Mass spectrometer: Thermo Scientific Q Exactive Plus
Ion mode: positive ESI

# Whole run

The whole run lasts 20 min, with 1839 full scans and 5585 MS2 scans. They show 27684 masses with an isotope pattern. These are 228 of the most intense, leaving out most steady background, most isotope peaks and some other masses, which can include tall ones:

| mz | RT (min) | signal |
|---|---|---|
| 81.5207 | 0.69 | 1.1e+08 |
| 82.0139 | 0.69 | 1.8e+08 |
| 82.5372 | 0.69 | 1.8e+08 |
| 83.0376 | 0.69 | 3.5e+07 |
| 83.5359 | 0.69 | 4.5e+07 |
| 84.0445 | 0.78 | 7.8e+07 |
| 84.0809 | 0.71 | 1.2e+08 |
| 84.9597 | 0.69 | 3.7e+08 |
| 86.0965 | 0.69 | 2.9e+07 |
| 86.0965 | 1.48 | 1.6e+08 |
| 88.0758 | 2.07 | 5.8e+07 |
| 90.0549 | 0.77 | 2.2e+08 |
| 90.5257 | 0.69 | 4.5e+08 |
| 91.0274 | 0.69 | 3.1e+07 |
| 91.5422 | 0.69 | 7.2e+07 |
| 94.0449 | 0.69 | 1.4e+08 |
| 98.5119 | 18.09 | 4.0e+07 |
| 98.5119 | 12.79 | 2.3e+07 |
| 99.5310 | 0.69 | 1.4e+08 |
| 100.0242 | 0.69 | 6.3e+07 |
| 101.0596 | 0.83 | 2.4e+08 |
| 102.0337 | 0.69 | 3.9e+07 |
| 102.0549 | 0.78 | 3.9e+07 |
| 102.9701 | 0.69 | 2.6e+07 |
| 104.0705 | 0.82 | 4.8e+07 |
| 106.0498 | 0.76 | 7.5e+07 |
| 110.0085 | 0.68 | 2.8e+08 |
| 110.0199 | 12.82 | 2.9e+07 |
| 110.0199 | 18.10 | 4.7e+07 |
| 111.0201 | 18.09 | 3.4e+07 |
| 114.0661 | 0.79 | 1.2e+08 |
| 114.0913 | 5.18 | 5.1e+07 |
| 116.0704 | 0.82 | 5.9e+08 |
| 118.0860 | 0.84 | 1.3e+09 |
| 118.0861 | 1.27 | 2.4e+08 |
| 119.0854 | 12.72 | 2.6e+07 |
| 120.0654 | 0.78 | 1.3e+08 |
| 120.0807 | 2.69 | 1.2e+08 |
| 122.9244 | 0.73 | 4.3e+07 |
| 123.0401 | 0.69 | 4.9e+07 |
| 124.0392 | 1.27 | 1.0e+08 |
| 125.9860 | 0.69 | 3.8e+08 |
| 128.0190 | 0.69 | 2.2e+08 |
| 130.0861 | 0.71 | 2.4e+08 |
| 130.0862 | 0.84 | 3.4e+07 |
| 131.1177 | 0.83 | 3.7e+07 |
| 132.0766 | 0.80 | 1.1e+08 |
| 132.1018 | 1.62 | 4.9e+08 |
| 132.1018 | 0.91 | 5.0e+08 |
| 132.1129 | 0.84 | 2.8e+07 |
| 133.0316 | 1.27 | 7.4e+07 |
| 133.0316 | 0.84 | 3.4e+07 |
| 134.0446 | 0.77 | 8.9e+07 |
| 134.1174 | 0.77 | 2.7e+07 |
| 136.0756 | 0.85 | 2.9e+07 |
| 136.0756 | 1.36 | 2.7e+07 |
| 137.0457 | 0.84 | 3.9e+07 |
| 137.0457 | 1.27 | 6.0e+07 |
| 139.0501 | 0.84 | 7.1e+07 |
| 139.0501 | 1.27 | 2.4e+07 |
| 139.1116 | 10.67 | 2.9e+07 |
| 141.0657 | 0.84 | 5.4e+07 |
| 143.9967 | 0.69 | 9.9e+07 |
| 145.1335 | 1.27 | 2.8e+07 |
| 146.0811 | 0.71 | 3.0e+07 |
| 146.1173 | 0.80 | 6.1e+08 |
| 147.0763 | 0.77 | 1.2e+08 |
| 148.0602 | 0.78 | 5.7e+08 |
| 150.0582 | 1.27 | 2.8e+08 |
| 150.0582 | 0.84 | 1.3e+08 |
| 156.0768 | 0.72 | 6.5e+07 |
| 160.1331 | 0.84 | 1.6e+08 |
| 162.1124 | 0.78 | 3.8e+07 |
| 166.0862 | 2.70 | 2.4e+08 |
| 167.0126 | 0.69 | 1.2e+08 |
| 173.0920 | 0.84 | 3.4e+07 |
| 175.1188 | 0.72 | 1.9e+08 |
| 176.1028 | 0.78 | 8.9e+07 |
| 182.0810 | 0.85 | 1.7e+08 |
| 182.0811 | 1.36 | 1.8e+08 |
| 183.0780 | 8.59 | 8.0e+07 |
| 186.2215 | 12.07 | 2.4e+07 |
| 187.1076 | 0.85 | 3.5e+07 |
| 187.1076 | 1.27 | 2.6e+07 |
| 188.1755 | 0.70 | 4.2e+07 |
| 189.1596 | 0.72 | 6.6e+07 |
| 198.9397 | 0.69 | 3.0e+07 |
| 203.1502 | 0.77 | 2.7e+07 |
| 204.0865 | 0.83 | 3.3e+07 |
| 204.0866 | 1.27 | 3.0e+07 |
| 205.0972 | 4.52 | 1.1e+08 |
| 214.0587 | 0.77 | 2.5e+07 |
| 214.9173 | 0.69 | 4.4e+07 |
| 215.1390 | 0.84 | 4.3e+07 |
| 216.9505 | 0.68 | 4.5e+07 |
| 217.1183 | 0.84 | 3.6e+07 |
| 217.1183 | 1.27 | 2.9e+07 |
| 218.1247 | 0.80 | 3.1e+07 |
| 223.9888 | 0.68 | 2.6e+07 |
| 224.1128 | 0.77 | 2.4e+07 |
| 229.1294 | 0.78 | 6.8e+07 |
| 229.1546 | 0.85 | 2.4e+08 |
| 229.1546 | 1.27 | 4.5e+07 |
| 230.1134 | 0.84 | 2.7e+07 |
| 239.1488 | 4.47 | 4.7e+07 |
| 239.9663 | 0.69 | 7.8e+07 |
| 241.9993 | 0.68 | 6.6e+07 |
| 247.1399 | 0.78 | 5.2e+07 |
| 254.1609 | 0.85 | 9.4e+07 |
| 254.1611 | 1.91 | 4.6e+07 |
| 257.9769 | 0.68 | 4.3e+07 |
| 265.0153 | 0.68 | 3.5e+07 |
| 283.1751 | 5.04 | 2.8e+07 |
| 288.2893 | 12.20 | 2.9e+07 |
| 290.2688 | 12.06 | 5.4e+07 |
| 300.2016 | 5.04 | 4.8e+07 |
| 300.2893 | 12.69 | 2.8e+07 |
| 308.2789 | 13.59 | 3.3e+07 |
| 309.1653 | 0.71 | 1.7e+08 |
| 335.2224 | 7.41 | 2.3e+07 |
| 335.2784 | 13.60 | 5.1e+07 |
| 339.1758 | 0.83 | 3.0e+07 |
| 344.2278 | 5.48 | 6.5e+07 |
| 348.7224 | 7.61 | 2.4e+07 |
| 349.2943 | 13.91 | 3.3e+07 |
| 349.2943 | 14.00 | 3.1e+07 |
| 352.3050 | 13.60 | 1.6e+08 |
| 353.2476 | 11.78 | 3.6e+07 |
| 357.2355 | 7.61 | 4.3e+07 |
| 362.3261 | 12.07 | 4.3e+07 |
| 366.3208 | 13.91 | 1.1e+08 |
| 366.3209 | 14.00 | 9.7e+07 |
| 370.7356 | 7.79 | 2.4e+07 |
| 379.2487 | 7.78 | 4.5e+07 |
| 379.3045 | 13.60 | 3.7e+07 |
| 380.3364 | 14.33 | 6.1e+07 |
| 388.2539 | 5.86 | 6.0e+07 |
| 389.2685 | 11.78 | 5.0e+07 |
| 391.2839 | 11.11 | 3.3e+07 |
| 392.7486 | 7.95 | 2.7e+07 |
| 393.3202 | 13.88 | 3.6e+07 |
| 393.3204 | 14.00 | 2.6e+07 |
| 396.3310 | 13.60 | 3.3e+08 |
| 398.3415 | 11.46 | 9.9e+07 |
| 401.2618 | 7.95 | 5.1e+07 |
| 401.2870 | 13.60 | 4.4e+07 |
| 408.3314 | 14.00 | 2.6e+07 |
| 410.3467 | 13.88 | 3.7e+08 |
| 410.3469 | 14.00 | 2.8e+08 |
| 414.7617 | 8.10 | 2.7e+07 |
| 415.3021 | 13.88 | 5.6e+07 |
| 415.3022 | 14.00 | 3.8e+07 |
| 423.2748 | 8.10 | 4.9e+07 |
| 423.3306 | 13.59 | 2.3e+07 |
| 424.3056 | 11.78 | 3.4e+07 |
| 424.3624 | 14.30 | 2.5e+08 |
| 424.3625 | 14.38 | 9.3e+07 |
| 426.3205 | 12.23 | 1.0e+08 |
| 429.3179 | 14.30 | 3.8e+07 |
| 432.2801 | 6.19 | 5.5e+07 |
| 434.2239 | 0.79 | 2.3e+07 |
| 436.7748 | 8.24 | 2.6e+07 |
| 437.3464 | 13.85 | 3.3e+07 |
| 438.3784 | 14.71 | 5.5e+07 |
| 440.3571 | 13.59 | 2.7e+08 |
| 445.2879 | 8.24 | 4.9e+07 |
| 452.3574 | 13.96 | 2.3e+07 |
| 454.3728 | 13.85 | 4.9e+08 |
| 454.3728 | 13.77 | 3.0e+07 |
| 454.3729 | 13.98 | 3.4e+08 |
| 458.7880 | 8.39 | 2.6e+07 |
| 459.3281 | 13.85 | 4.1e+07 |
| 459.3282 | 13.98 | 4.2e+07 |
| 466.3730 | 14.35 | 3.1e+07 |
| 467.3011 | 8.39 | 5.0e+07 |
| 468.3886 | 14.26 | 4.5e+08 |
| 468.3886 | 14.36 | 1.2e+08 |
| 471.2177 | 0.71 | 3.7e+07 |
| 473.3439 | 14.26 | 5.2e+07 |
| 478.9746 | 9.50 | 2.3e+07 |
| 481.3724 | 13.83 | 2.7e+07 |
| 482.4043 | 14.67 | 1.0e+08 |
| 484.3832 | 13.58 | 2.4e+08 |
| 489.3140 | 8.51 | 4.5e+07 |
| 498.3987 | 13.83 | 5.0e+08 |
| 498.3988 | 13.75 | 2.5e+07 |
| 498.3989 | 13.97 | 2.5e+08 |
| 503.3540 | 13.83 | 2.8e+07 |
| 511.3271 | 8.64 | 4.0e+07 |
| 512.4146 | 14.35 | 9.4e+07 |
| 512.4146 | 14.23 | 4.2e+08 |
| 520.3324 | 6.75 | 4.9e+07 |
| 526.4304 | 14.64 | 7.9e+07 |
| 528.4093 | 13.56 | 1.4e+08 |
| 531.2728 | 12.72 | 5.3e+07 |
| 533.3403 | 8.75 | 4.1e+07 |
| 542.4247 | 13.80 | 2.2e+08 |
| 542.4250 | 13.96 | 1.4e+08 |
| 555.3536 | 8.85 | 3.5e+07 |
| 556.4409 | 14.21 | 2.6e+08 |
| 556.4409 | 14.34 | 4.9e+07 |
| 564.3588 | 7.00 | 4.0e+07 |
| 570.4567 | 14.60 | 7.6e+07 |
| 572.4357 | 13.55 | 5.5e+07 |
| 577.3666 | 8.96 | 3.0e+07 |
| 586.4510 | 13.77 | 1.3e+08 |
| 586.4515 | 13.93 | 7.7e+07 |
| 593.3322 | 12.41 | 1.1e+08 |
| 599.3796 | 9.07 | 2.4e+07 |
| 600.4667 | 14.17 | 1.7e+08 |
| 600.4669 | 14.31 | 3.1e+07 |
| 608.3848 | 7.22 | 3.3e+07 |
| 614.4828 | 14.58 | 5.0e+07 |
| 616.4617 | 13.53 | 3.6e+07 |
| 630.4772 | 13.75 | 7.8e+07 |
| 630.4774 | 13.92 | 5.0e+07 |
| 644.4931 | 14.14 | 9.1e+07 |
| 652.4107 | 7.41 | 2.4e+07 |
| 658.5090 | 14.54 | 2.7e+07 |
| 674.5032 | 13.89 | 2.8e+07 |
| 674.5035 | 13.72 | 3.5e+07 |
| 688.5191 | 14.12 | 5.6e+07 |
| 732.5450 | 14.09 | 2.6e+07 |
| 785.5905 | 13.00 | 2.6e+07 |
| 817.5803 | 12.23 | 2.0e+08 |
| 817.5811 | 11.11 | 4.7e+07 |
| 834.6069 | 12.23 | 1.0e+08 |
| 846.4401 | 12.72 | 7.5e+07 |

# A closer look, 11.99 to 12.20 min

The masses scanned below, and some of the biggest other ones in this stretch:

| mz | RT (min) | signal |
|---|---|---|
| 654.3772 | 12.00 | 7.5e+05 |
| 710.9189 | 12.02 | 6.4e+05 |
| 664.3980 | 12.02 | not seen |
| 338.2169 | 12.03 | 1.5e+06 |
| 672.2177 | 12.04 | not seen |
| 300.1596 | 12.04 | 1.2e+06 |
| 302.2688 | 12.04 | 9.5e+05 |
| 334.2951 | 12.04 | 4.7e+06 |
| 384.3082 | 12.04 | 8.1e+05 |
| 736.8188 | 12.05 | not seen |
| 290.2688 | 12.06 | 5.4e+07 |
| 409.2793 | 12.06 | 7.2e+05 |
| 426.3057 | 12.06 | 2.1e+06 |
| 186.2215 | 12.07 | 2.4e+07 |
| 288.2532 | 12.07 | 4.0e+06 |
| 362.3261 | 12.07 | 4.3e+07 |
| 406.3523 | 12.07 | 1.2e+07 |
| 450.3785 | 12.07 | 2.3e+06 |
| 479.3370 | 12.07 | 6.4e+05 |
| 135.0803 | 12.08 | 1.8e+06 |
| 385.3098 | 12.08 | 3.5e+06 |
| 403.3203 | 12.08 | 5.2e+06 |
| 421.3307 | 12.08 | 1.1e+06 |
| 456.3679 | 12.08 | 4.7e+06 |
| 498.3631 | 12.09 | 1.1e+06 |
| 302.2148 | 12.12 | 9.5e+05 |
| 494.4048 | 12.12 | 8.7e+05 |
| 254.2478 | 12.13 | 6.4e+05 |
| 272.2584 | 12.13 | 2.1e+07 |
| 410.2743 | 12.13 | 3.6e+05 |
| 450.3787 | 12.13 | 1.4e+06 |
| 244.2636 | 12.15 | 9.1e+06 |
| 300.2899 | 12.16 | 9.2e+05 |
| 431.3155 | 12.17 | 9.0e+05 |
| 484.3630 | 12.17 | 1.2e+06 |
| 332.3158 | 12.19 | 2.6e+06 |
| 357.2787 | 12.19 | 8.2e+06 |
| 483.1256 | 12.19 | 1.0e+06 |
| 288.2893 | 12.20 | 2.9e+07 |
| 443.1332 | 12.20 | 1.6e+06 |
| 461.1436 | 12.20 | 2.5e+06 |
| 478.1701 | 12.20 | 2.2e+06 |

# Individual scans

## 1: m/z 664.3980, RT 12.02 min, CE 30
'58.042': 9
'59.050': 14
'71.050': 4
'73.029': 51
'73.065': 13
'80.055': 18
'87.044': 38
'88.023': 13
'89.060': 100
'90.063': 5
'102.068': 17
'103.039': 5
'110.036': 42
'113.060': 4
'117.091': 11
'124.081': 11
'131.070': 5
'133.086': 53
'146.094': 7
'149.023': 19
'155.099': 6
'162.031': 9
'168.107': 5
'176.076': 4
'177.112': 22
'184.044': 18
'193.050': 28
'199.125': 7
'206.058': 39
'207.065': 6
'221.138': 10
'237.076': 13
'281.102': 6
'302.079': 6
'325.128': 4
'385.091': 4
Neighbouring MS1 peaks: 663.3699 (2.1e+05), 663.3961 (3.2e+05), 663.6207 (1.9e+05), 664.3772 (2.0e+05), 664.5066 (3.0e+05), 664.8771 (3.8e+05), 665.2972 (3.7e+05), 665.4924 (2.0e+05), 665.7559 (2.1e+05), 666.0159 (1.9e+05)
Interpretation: Small ions: 131.070 C6H11O3+, 117.091 C6H13O2+, 103.039 C4H7O3+, 89.060 C4H9O2+, 87.044 C4H7O2+, 73.065 C4H9O+, 73.029 C3H5O2+, 59.050 C3H7O+. Formula candidates: C36H59NO8P+, score 0.25. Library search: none.

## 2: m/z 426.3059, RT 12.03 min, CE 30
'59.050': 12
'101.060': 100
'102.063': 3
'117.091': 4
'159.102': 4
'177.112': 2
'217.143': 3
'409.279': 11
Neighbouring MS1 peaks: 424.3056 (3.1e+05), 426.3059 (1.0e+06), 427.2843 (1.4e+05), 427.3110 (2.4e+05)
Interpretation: C20H44NO8+; most likely C20H40O8 as [M+NH4]+. No structure assigned.
Peak formulas, by exact mass: m/z 59.050 C3H7O+; m/z 101.060 C5H9O2+; m/z 117.091 C6H13O2+; m/z 409.279 C20H41O8+
Possible structures for C20H40O8 [M+NH4]+ (probability): CC(=O)OCC(C)OCC(C)OCC(C)OCC(C)OCC(C)OCC(C)O (in silico) (0.11); CC(=O)OC(C)COC(C)COC(C)COC(C)COC(C)COC(C)CO (in silico) (0.03); not listed (0.86)

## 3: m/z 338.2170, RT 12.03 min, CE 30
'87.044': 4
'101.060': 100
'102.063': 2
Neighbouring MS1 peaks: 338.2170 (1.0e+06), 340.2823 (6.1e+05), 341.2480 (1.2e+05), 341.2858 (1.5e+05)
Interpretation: Ion formula probably C15H32NO7+.
Peak formulas, by exact mass: m/z 101.060 C5H9O2+
Possible structures for C15H28O7 [M+NH4]+ (probability): 2-[2-[2-(2-acetyloxypropoxy)propoxy]propoxy]ethyl acetate, CC(=O)OCCOCC(C)OCC(C)OCC(C)OC(C)=O (0.15); not listed (0.85)

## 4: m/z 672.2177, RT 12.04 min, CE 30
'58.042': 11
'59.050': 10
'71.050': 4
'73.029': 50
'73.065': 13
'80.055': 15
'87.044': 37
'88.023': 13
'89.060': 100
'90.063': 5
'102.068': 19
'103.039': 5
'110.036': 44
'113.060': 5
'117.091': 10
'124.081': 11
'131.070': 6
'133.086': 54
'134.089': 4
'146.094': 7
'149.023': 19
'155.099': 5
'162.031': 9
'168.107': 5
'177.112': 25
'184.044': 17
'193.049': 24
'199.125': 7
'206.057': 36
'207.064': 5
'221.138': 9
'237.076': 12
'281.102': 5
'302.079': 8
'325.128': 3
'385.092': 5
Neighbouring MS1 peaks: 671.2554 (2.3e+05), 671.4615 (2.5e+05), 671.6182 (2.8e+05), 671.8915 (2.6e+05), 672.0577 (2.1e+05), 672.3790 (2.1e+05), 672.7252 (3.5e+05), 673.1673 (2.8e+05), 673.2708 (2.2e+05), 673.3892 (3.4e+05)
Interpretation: Small ions: 131.070 C6H11O3+, 117.091 C6H13O2+, 103.039 C4H7O3+, 89.060 C4H9O2+, 87.044 C4H7O2+, 73.065 C4H9O+, 73.029 C3H5O2+, 59.050 C3H7O+. No confident formula. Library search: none.

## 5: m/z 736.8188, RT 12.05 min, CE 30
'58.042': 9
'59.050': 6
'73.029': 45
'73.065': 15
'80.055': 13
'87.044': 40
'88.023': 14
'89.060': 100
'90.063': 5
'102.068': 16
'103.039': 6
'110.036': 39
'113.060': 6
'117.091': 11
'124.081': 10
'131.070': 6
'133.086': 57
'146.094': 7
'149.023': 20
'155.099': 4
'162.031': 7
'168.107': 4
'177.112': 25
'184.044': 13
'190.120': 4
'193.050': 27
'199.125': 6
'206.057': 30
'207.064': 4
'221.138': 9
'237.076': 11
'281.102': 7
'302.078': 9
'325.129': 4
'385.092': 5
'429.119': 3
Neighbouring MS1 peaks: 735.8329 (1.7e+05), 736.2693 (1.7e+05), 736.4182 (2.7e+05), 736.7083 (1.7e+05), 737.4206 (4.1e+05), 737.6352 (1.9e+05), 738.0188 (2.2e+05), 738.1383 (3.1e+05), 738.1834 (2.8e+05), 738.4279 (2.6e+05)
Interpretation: Small ions: 131.070 C6H11O3+, 117.091 C6H13O2+, 113.060 C6H9O2+, 103.039 C4H7O3+, 89.060 C4H9O2+, 87.044 C4H7O2+, 73.065 C4H9O+, 73.029 C3H5O2+, 59.050 C3H7O+. No confident formula. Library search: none.

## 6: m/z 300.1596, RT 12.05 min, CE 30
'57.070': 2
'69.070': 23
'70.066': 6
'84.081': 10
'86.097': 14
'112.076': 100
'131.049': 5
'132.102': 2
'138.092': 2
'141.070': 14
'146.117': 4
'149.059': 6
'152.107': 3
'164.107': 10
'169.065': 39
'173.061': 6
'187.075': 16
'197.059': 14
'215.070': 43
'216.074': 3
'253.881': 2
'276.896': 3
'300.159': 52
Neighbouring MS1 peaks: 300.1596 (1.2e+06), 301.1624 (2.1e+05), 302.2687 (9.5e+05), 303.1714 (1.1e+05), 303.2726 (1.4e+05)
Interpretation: [M+H]+ of C18H21NO3; best candidate, uncertain: O=C(C=CC=CC=Cc1ccc(O)c(O)c1)N1CCCCC1.
Peak formulas, by exact mass: m/z 69.070 C5H9+; m/z 70.066 C4H8N+; m/z 84.081 C5H10N+; m/z 86.097 C5H12N+; m/z 112.076 C6H10NO+; m/z 131.049 C9H7O+; m/z 141.070 C11H9+; m/z 146.117 C7H16NO2+; m/z 149.059 C9H9O2+; m/z 164.107 C10H14NO+; m/z 169.065 C12H9O+; m/z 173.061 C11H9O2+; m/z 187.075 C12H11O2+; m/z 197.059 C13H9O2+; m/z 215.070 C13H11O3+; m/z 300.159 C18H22NO3+ (precursor)
Possible structures for C18H21NO3 [M+H]+ (probability): O=C(C=CC=CC=Cc1ccc(O)c(O)c1)N1CCCCC1 (0.55); not listed (0.45)

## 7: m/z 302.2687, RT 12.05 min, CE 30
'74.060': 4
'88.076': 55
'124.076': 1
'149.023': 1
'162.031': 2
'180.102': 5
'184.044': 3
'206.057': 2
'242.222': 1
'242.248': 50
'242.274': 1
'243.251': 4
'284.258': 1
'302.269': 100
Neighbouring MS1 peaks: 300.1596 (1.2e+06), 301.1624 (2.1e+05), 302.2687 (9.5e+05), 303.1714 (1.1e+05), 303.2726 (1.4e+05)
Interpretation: C17H36NO3+; most likely C17H35NO3 as [M+H]+. No structure assigned.
Peak formulas, by exact mass: m/z 74.060 C3H8NO+; m/z 88.076 C4H10NO+; m/z 242.248 C15H32NO+; m/z 302.269 C17H36NO3+ (precursor)
Possible structures for C17H35NO3 [M+H]+ (probability): 3-[dodecyl(2-hydroxyethyl)amino]propanoic acid, CCCCCCCCCCCCN(CCO)CCC(=O)O (0.42); not listed (0.58)

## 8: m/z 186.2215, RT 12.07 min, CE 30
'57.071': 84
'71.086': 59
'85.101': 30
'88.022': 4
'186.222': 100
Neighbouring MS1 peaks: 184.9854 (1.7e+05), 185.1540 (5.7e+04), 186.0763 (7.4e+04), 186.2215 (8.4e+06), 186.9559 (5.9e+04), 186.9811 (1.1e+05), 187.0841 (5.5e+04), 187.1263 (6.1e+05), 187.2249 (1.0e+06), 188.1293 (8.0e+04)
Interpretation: The ion is C12H28N+.
Peak formulas, by exact mass: m/z 57.071 C4H9+; m/z 71.086 C5H11+; m/z 85.101 C6H13+; m/z 186.222 C12H28N+ (precursor)

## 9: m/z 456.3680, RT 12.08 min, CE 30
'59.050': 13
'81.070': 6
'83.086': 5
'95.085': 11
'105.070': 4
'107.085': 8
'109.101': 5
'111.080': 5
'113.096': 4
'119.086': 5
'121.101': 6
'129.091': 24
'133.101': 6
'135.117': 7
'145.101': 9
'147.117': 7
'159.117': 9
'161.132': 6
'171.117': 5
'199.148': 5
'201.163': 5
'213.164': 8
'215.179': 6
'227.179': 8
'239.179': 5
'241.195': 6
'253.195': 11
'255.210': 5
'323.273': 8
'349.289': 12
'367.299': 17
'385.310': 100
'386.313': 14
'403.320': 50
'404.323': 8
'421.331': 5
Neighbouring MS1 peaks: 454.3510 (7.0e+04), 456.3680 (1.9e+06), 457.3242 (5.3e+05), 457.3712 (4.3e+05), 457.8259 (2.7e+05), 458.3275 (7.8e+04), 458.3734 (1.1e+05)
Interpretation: [M+NH4]+ of C26H46O5; a weak lead is CC(O)C(O)CCC(C)C1CCC2C3C(O)CC4CC(O)CCC4(C)C3CC(O)C12C or something close to it.
Peak formulas, by exact mass: m/z 59.050 C3H7O+; m/z 81.070 C6H9+; m/z 83.086 C6H11+; m/z 95.085 C7H11+; m/z 105.070 C8H9+; m/z 107.085 C8H11+; m/z 109.101 C8H13+; m/z 111.080 C7H11O+; m/z 113.096 C7H13O+; m/z 119.086 C9H11+; m/z 121.101 C9H13+; m/z 129.091 C7H13O2+; m/z 135.117 C10H15+; m/z 145.101 C11H13+; m/z 147.117 C11H15+; m/z 159.117 C12H15+; m/z 161.132 C12H17+; m/z 171.117 C13H15+; m/z 199.148 C15H19+; m/z 201.163 C15H21+; m/z 213.164 C16H21+; m/z 215.179 C16H23+; m/z 227.179 C17H23+; m/z 239.179 C18H23+; m/z 241.195 C18H25+; m/z 323.273 C24H35+; m/z 367.299 C26H39O+; m/z 385.310 C26H41O2+; m/z 403.320 C26H43O3+; m/z 421.331 C26H45O4+
Possible structures for C26H46O5 [M+NH4]+ (probability): CC(O)C(O)CCC(C)C1CCC2C3C(O)CC4CC(O)CCC4(C)C3CC(O)C12C (0.22); CC(CCC(O)CCO)C1CCC2C3C(O)CC4CC(O)CCC4(C)C3CC(O)C12C (0.13); not listed (0.65)

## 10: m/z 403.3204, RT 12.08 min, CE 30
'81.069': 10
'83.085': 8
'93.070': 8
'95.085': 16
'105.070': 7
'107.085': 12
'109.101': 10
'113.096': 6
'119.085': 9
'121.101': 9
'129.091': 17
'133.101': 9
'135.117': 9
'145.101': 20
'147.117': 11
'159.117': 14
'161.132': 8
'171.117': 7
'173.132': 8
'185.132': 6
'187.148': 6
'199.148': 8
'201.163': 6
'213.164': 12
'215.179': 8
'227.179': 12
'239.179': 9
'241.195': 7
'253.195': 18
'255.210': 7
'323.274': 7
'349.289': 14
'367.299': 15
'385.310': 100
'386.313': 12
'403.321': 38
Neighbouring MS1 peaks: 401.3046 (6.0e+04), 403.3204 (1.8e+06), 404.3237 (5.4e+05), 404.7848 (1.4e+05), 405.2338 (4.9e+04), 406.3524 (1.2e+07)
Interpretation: Elutes with scan 9, and together they fit one molecule, C26H46O5, as [M+NH4]+ there and [M+H-2H2O]+ here. So this ion is probably C26H43O3+.
Peak formulas, by exact mass: m/z 81.069 C6H9+; m/z 83.085 C6H11+; m/z 93.070 C7H9+; m/z 95.085 C7H11+; m/z 105.070 C8H9+; m/z 107.085 C8H11+; m/z 109.101 C8H13+; m/z 113.096 C7H13O+; m/z 119.085 C9H11+; m/z 121.101 C9H13+; m/z 129.091 C7H13O2+; m/z 135.117 C10H15+; m/z 145.101 C11H13+; m/z 147.117 C11H15+; m/z 159.117 C12H15+; m/z 161.132 C12H17+; m/z 171.117 C13H15+; m/z 173.132 C13H17+; m/z 185.132 C14H17+; m/z 187.148 C14H19+; m/z 199.148 C15H19+; m/z 201.163 C15H21+; m/z 213.164 C16H21+; m/z 215.179 C16H23+; m/z 227.179 C17H23+; m/z 241.195 C18H25+; m/z 255.210 C19H27+; m/z 323.274 C24H35+; m/z 349.289 C26H37+; m/z 367.299 C26H39O+; m/z 385.310 C26H41O2+; m/z 403.321 C26H43O3+ (precursor)

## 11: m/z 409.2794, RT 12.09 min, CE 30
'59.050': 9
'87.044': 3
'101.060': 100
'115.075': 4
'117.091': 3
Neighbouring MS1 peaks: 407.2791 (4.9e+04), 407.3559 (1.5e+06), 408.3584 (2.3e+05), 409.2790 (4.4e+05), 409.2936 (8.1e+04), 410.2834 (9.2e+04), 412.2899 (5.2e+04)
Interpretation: Comes out with scan 2, and the two masses fit one molecule, C20H40O8, as [M+NH4]+ there and [M+H]+ here. That would make the ion C20H41O8+.
Peak formulas, by exact mass: m/z 59.050 C3H7O+; m/z 101.060 C5H9O2+

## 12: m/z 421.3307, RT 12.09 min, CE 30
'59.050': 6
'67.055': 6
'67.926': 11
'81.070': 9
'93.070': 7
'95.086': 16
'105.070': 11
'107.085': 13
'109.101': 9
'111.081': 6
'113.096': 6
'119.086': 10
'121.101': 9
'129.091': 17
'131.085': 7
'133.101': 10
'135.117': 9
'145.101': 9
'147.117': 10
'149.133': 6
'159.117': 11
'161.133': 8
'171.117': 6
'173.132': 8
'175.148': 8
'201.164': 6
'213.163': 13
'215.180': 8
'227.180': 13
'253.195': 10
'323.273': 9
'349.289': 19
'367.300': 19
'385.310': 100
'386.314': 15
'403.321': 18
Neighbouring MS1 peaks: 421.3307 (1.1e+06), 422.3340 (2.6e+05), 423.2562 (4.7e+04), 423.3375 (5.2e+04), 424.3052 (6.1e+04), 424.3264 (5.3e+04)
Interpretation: Comes out with scan 9, and together they fit one molecule, C26H46O5, as [M+NH4]+ there and [M+H-H2O]+ here. That would make the ion C26H45O4+.
Peak formulas, by exact mass: m/z 59.050 C3H7O+; m/z 67.055 C5H7+; m/z 81.070 C6H9+; m/z 93.070 C7H9+; m/z 95.086 C7H11+; m/z 105.070 C8H9+; m/z 107.085 C8H11+; m/z 109.101 C8H13+; m/z 111.081 C7H11O+; m/z 113.096 C7H13O+; m/z 119.086 C9H11+; m/z 121.101 C9H13+; m/z 129.091 C7H13O2+; m/z 131.085 C10H11+; m/z 135.117 C10H15+; m/z 145.101 C11H13+; m/z 147.117 C11H15+; m/z 149.133 C11H17+; m/z 159.117 C12H15+; m/z 161.133 C12H17+; m/z 171.117 C13H15+; m/z 173.132 C13H17+; m/z 175.148 C13H19+; m/z 201.164 C15H21+; m/z 213.163 C16H21+; m/z 215.180 C16H23+; m/z 227.180 C17H23+; m/z 323.273 C24H35+; m/z 349.289 C26H37+; m/z 367.300 C26H39O+; m/z 385.310 C26H41O2+; m/z 403.321 C26H43O3+

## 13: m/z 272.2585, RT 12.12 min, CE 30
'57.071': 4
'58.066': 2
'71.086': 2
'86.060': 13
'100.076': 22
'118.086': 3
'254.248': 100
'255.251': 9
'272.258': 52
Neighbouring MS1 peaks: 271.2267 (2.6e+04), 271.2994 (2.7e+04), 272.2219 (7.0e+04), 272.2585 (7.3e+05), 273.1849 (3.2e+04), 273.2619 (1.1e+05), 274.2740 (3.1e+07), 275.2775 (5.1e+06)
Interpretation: C16H34NO2+; most likely C16H33NO2 as [M+H]+. No structure assigned.
Peak formulas, by exact mass: m/z 86.060 C4H8NO+; m/z 100.076 C5H10NO+; m/z 254.248 C16H32NO+; m/z 272.258 C16H34NO2+ (precursor)
Possible structures for C16H33NO2 [M+H]+ (probability): CCCCCCCCCCCCN1CCOC(O)C1 (in silico) (0.11); not listed (0.89)

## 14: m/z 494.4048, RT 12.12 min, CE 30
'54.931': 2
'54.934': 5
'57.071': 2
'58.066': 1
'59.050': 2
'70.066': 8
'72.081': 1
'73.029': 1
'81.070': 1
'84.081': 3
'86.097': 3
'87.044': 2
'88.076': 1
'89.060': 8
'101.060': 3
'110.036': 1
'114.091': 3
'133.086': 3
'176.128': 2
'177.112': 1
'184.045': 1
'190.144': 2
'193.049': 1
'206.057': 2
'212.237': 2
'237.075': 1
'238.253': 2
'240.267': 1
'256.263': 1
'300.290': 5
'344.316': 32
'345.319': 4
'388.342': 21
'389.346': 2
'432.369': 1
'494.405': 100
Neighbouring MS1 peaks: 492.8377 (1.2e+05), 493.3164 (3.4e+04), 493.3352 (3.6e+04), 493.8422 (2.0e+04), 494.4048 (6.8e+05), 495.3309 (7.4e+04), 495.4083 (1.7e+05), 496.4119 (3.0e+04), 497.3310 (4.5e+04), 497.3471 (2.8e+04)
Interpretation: C26H56NO7+; most likely C26H55NO7 as [M+H]+. No structure assigned.
Peak formulas, by exact mass: m/z 57.071 C4H9+; m/z 59.050 C3H7O+; m/z 70.066 C4H8N+; m/z 72.081 C4H10N+; m/z 73.029 C3H5O2+; m/z 84.081 C5H10N+; m/z 86.097 C5H12N+; m/z 87.044 C4H7O2+; m/z 101.060 C5H9O2+; m/z 114.091 C6H12NO+; m/z 176.128 C8H18NO3+; m/z 190.144 C9H20NO3+; m/z 212.237 C14H30N+; m/z 238.253 C16H32N+; m/z 300.290 C18H38NO2+; m/z 344.316 C20H42NO3+; m/z 388.342 C22H46NO4+; m/z 494.405 C26H56NO7+ (precursor)
Possible structures for C26H55NO7 [M+H]+ (probability): CCCCCCCCCCCCN(CCOCCOCCO)CCOCCOCCOCCO (in silico) (0.22); not listed (0.78)

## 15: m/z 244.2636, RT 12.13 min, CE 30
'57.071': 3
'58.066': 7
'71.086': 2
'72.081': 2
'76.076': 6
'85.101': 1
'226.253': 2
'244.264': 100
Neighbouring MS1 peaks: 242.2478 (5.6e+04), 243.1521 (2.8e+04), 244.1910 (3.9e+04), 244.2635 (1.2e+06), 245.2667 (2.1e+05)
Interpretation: C15H34NO+; most likely C15H33NO as [M+H]+. No structure assigned. Likely class: Organonitrogen compounds.
Peak formulas, by exact mass: m/z 57.071 C4H9+; m/z 58.066 C3H8N+; m/z 71.086 C5H11+; m/z 72.081 C4H10N+; m/z 76.076 C3H10NO+; m/z 85.101 C6H13+; m/z 226.253 C15H32N+; m/z 244.264 C15H34NO+ (precursor)
Possible structures for C15H33NO [M+H]+ (probability): 2-[dodecyl(methyl)amino]ethanol, CCCCCCCCCCCCN(C)CCO (0.17); not listed (0.83)

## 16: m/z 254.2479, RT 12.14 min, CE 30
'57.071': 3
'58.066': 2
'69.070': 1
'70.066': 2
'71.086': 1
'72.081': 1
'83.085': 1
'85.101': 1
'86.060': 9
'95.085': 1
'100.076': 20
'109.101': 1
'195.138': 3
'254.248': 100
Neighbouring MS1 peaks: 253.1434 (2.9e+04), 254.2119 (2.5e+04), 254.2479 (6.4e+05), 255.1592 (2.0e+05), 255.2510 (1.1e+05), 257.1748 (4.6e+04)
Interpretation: Appears at about the same time as scan 13, and the two masses fit one molecule, C16H33NO2, as [M+H]+ there and [M+H-H2O]+ here. The ion is then C16H32NO+.
Peak formulas, by exact mass: m/z 57.071 C4H9+; m/z 58.066 C3H8N+; m/z 70.066 C4H8N+; m/z 71.086 C5H11+; m/z 86.060 C4H8NO+; m/z 100.076 C5H10NO+; m/z 254.248 C16H32NO+ (precursor)

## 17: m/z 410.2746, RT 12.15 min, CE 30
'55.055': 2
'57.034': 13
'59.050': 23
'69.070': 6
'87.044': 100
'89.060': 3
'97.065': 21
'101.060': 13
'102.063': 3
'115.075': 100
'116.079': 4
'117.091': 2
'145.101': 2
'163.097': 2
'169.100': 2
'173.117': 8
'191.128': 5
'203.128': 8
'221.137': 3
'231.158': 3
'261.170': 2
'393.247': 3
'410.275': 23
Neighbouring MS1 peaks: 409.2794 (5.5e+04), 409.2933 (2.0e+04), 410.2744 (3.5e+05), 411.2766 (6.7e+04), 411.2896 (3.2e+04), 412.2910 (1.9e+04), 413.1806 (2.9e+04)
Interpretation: C19H40NO8+; most likely C19H36O8 as [M+NH4]+. No structure assigned.
Peak formulas, by exact mass: m/z 57.034 C3H5O+; m/z 59.050 C3H7O+; m/z 69.070 C5H9+; m/z 87.044 C4H7O2+; m/z 97.065 C6H9O+; m/z 101.060 C5H9O2+; m/z 115.075 C6H11O2+; m/z 173.117 C9H17O3+; m/z 191.128 C9H19O4+; m/z 203.128 C10H19O4+; m/z 410.275 C19H40NO8+ (precursor)

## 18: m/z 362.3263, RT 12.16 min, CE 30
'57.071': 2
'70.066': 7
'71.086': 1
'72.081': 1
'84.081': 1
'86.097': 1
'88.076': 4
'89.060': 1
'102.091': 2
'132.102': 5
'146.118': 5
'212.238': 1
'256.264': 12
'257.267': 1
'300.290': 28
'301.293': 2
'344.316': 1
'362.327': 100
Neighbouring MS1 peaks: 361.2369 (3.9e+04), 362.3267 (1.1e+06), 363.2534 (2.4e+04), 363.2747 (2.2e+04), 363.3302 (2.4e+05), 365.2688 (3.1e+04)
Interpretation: The ion is C20H44NO4+.
Peak formulas, by exact mass: m/z 57.071 C4H9+; m/z 70.066 C4H8N+; m/z 88.076 C4H10NO+; m/z 102.091 C5H12NO+; m/z 132.102 C6H14NO2+; m/z 146.118 C7H16NO2+; m/z 212.238 C14H30N+; m/z 256.264 C16H34NO+; m/z 300.290 C18H38NO2+; m/z 362.327 C20H44NO4+ (precursor)

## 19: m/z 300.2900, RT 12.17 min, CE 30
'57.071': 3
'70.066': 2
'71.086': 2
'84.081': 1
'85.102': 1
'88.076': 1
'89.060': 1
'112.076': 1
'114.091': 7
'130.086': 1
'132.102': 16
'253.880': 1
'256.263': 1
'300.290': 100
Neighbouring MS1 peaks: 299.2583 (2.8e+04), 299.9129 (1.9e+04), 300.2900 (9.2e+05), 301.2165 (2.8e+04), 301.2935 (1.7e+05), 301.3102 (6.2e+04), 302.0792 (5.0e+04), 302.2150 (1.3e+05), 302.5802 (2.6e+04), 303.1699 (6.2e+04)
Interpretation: The ion is C18H38NO2+.
Peak formulas, by exact mass: m/z 57.071 C4H9+; m/z 70.066 C4H8N+; m/z 71.086 C5H11+; m/z 84.081 C5H10N+; m/z 85.102 C6H13+; m/z 88.076 C4H10NO+; m/z 112.076 C6H10NO+; m/z 114.091 C6H12NO+; m/z 130.086 C6H12NO2+; m/z 132.102 C6H14NO2+; m/z 256.263 C16H34NO+; m/z 300.290 C18H38NO2+ (precursor)

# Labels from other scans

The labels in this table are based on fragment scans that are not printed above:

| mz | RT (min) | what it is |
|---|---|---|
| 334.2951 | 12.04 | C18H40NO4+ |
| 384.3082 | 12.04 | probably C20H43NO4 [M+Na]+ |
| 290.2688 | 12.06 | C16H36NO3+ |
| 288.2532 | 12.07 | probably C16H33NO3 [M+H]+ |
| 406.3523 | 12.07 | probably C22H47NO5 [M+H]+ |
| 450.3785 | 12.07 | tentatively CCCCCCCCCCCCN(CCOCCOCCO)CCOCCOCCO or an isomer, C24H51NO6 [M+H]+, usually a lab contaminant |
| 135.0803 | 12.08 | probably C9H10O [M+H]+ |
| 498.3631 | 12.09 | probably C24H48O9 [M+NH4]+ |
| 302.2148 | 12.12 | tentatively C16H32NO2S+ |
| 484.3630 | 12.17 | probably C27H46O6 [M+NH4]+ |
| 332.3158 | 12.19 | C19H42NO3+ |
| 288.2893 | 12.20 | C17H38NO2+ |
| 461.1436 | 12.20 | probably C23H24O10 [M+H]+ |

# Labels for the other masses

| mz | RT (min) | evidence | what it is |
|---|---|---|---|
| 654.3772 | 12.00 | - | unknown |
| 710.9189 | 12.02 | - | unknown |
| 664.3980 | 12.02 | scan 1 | unknown |
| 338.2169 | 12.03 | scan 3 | tentatively C15H32NO7+ |
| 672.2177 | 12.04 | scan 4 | unknown |
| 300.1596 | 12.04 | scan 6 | tentatively O=C(C=CC=CC=Cc1ccc(O)c(O)c1)N1CCCCC1, C18H21NO3 [M+H]+ |
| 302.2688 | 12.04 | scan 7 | probably C17H35NO3 [M+H]+ |
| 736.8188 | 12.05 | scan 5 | unknown |
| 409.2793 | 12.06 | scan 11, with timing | probably [M+H]+ of the molecule that gives 426.3057 (C20H40O8) |
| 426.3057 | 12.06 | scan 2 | probably C20H40O8 [M+NH4]+ |
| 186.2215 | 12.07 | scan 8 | C12H28N+ |
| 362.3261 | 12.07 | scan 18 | C20H44NO4+ |
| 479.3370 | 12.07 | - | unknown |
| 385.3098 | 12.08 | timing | probably an in-source fragment of the molecule that gives 456.3679 (C26H46O5) |
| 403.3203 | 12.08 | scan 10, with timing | probably [M+H-2H2O]+ of the molecule that gives 456.3679 (C26H46O5) |
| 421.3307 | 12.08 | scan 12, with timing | probably [M+H-H2O]+ of the molecule that gives 456.3679 (C26H46O5) |
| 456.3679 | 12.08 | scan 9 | tentatively CC(O)C(O)CCC(C)C1CCC2C3C(O)CC4CC(O)CCC4(C)C3CC(O)C12C or an isomer, C26H46O5 [M+NH4]+ |
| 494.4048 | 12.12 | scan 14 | probably C26H55NO7 [M+H]+ |
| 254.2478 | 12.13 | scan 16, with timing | probably [M+H-H2O]+ of the molecule that gives 272.2584 (C16H33NO2) |
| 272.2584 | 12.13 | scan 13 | probably C16H33NO2 [M+H]+ |
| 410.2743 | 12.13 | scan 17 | probably C19H36O8 [M+NH4]+ |
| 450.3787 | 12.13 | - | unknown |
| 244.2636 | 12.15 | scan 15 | probably C15H33NO [M+H]+ |
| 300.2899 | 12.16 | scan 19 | C18H38NO2+ |
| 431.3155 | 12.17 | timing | probably [M+H-2H2O]+ of the molecule that gives 484.3630 (C27H46O6) |
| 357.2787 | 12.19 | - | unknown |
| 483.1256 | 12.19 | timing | probably [M+Na]+ of the molecule that gives 461.1436 (C23H24O10) |
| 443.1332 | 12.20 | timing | probably [M+H-H2O]+ of the molecule that gives 461.1436 (C23H24O10) |
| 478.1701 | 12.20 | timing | probably [M+NH4]+ of the molecule that gives 461.1436 (C23H24O10) |

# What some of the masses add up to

- At 12.06 min, 2 masses probably come from one molecule, C20H40O8: 426.3057 [M+NH4]+ and 409.2793 [M+H]+.
- At 12.08 min, 4 masses probably come from one molecule, tentatively CC(O)C(O)CCC(C)C1CCC2C3C(O)CC4CC(O)CCC4(C)C3CC(O)C12C or an isomer (C26H46O5): 456.3679 [M+NH4]+, 421.3307 [M+H-H2O]+, 403.3203 [M+H-2H2O]+ and 385.3098 fragment.
- At 12.13 min, 2 masses probably come from one molecule, C16H33NO2: 272.2584 [M+H]+ and 254.2478 [M+H-H2O]+.
- At 12.17 min, 2 masses probably come from one molecule, C27H46O6: 484.3630 [M+NH4]+ and 431.3155 [M+H-2H2O]+.
- At 12.20 min, 4 masses probably come from one molecule, C23H24O10: 461.1436 [M+H]+, 483.1256 [M+Na]+, 478.1701 [M+NH4]+ and 443.1332 [M+H-H2O]+.